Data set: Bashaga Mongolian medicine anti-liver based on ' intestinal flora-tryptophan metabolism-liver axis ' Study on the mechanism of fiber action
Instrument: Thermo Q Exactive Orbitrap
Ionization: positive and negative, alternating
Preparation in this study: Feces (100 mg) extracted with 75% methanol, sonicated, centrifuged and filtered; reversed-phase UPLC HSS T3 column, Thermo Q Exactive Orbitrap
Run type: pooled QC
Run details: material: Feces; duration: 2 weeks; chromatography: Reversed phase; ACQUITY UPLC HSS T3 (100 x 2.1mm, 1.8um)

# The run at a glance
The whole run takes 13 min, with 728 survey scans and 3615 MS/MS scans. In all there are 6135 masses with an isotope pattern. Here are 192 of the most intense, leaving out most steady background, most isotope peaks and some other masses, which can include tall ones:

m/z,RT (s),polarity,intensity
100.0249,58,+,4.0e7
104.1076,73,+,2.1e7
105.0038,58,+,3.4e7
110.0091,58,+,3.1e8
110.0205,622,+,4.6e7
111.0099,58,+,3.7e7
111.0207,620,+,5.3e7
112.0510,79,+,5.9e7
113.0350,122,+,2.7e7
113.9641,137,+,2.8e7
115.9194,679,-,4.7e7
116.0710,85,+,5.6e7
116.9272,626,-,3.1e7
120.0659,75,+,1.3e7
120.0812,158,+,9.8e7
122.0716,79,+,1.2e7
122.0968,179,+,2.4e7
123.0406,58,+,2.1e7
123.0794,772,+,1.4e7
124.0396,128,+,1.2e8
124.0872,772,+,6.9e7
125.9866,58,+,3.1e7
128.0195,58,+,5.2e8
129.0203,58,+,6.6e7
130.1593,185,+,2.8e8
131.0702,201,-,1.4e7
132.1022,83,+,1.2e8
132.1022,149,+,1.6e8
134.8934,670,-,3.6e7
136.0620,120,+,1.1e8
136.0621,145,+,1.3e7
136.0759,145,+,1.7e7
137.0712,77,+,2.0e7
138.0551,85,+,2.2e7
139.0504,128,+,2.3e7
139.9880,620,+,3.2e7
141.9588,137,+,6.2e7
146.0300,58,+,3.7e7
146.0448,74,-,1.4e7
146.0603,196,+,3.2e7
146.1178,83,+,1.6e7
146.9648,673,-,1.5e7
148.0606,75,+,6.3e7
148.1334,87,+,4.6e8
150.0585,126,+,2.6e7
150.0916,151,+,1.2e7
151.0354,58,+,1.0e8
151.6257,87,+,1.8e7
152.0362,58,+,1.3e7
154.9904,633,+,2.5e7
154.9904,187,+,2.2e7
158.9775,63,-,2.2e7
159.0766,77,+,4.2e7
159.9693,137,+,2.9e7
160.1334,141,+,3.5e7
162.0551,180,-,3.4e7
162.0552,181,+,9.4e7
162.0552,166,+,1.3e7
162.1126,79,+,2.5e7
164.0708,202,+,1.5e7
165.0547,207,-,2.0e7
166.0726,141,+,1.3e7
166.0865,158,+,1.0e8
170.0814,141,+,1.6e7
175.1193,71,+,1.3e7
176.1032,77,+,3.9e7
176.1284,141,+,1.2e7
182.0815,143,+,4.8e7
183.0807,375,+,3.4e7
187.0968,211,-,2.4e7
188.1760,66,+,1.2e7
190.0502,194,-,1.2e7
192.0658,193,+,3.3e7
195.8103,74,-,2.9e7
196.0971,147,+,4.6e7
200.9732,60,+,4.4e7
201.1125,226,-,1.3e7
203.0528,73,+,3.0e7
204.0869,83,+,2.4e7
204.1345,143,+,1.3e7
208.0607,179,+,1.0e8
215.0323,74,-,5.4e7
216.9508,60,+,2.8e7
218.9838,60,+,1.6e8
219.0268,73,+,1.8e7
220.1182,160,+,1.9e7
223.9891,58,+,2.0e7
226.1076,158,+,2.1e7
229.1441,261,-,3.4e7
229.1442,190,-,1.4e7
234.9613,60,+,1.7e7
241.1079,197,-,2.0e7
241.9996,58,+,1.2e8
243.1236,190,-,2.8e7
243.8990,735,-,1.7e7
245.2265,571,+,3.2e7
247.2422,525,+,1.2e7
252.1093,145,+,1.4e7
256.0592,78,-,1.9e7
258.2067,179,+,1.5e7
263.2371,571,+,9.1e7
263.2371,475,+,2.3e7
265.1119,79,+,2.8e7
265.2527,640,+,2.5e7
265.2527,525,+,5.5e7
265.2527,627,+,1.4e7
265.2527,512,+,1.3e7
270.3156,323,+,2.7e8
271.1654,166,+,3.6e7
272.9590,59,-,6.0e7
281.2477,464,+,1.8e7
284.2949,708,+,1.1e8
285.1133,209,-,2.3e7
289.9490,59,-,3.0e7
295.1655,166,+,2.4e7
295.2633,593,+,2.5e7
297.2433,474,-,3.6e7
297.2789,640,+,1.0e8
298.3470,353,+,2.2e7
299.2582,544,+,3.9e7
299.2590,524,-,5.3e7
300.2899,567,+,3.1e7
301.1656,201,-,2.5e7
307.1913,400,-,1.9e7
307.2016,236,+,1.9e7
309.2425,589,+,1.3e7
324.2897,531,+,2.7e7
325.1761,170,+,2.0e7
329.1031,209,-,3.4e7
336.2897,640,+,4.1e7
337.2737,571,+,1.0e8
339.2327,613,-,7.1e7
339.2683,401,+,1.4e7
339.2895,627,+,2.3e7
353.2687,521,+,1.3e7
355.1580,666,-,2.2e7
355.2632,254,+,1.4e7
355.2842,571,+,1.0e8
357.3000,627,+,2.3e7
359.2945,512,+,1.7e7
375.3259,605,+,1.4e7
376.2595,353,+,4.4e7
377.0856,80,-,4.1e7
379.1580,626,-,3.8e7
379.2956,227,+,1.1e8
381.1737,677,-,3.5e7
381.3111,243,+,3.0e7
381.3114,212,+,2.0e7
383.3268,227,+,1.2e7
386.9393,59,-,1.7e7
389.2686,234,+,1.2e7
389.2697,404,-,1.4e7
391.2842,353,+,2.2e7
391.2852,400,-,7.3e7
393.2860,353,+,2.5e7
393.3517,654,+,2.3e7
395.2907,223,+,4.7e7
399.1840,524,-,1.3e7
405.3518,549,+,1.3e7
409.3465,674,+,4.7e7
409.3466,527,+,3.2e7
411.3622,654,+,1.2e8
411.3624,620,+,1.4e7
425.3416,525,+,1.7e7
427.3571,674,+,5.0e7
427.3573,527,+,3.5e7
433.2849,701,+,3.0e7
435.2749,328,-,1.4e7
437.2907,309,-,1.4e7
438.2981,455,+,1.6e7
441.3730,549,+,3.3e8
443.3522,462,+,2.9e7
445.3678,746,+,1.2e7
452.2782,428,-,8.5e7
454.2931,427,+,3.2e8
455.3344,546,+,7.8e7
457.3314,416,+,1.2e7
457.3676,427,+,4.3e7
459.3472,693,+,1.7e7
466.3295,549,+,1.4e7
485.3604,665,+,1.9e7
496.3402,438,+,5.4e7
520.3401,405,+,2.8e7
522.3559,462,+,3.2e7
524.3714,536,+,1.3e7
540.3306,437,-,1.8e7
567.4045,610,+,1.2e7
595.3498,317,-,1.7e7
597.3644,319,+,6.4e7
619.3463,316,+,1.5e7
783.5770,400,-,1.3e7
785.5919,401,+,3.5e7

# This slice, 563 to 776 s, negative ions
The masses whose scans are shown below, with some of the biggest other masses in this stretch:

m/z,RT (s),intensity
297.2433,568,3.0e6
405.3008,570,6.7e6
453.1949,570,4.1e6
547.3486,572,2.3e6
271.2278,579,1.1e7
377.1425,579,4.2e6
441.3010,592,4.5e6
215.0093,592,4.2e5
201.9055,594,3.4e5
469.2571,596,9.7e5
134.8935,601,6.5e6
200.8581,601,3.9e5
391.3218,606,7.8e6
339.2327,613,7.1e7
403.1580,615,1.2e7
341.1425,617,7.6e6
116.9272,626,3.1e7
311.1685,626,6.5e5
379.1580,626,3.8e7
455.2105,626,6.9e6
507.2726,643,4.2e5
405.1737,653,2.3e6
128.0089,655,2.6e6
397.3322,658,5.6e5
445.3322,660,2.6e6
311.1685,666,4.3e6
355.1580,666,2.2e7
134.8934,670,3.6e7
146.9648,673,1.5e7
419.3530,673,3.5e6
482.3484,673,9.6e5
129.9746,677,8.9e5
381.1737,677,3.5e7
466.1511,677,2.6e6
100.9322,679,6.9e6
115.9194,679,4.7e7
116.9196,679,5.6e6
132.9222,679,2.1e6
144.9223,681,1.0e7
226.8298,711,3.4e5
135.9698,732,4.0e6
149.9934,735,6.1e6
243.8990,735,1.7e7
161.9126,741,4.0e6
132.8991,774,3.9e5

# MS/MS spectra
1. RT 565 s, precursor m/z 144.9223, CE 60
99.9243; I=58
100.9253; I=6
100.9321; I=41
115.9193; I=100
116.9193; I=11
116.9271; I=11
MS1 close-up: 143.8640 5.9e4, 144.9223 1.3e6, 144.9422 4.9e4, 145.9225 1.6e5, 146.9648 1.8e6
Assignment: Likely inorganic or metal-containing ion. (p = 0.80)

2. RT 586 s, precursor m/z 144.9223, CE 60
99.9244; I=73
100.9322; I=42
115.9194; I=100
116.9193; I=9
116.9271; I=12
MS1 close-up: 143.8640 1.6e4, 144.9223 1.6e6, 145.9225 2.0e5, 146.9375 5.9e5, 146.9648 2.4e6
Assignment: Likely inorganic or metal-containing ion. (p = 0.80)

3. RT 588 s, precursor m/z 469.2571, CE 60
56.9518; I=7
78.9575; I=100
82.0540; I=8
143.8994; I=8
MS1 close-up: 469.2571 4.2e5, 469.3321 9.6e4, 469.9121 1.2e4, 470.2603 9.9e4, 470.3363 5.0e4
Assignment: Best ion formula, uncertain: C21H42O9P-. Much of the strong signal is not assigned to this ion.

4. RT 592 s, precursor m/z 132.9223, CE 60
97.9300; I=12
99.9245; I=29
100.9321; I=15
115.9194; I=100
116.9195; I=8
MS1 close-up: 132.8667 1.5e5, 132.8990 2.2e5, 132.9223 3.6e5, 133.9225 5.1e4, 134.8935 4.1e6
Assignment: Likely inorganic or metal-containing ion. (p = 0.80) The spectrum may be mixed.

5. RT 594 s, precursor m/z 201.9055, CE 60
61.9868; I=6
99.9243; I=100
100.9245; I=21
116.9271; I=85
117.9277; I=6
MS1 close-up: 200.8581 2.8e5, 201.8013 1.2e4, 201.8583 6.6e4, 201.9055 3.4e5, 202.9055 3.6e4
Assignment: Likely inorganic or metal-containing ion. (p = 0.80)

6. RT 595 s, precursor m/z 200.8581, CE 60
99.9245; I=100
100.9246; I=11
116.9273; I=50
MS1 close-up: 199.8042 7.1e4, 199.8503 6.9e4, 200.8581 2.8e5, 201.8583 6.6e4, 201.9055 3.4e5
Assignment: Likely inorganic or metal-containing ion. (p = 0.80)

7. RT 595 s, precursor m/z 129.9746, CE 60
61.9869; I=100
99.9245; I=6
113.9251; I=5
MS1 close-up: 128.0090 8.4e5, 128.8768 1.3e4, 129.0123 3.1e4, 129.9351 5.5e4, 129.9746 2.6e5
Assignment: Likely inorganic or metal-containing ion. (p = 0.80)

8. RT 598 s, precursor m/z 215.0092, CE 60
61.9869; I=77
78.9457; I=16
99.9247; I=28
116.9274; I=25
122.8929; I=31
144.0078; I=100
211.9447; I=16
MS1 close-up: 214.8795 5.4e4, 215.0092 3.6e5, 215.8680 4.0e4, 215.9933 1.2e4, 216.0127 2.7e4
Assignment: Likely inorganic or metal-containing ion. (p = 0.80)

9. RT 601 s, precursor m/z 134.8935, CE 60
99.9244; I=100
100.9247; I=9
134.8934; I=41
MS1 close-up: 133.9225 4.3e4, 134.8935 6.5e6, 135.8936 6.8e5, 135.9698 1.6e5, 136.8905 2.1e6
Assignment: Likely inorganic or metal-containing ion. This scan alone may not settle the call. (p = 0.78)

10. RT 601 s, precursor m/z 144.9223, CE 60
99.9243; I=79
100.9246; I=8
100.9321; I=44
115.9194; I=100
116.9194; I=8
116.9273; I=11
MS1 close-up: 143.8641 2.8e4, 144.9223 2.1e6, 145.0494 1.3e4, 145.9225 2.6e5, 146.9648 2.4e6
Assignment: Likely inorganic or metal-containing ion. (p = 0.80)

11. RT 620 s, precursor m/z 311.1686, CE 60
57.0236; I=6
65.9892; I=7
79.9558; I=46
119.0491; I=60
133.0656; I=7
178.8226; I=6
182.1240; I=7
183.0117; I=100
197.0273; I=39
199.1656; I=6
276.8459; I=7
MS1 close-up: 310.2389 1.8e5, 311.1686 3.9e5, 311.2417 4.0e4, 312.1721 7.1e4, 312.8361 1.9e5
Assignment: Best ion formula, uncertain: C17H27O3S-. This spectrum alone may not be enough to confirm it.

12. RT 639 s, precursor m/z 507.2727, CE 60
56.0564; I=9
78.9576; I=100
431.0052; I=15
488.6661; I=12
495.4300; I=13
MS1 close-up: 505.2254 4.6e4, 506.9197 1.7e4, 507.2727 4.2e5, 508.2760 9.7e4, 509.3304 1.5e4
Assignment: Best ion formula, uncertain: C24H44O9P-.

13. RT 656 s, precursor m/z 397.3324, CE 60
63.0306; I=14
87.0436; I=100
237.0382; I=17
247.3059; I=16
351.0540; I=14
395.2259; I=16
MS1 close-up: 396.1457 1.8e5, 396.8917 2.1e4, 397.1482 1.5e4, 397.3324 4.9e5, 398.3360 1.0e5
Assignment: Ion C24H45O4-, likely [M-H]- of C24H46O4; structure open. Much of the strong signal is not assigned to this ion.

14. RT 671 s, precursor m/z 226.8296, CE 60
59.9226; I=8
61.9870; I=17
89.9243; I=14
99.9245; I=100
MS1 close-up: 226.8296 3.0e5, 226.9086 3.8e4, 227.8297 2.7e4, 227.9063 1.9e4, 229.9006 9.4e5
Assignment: Likely inorganic or metal-containing ion. (p = 0.80)

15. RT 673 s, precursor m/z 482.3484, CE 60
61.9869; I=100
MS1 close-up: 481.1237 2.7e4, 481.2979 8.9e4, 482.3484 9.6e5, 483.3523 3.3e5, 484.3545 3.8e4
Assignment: Best ion formula, uncertain: C27H48NO6-. This scan alone may not settle the call.

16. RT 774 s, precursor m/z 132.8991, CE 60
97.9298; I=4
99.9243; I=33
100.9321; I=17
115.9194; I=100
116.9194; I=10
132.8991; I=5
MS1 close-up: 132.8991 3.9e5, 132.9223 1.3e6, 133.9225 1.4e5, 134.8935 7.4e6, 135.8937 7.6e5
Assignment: Likely inorganic or metal-containing ion. (p = 0.80) The spectrum may be mixed.

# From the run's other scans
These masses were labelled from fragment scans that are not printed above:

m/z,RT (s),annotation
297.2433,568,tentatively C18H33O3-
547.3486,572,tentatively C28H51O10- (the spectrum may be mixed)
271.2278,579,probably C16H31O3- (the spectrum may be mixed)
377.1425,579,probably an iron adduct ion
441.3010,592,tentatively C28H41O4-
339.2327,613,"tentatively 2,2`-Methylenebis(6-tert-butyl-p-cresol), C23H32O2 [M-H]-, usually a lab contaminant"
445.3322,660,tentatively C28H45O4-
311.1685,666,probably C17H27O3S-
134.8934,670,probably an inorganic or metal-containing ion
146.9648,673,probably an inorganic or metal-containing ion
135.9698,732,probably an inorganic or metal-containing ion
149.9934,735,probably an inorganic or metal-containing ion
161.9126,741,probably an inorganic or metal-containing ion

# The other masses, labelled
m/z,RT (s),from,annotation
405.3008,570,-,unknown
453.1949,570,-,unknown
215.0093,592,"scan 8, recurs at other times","probably an inorganic or metal-containing ion (perhaps background, or a peak's tail)"
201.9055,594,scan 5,probably an inorganic or metal-containing ion
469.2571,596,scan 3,tentatively C21H42O9P- (the spectrum may be mixed)
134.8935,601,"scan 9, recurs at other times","probably an inorganic or metal-containing ion (perhaps background, or a peak's tail)"
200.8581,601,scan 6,probably an inorganic or metal-containing ion
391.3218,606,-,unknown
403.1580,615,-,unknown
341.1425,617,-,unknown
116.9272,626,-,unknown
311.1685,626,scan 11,tentatively C17H27O3S-
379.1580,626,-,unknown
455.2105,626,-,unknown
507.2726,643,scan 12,tentatively C24H44O9P-
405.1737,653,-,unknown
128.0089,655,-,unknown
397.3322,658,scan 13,probably C24H46O4 [M-H]- (the spectrum may be mixed)
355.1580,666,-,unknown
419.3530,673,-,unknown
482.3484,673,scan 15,tentatively C27H48NO6-
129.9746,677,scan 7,probably an inorganic or metal-containing ion
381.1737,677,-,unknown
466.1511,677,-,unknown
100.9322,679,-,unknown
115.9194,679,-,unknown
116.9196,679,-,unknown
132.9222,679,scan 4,probably an inorganic or metal-containing ion
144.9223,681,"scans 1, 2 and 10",probably an inorganic or metal-containing ion
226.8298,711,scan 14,probably an inorganic or metal-containing ion
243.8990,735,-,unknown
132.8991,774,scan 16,probably an inorganic or metal-containing ion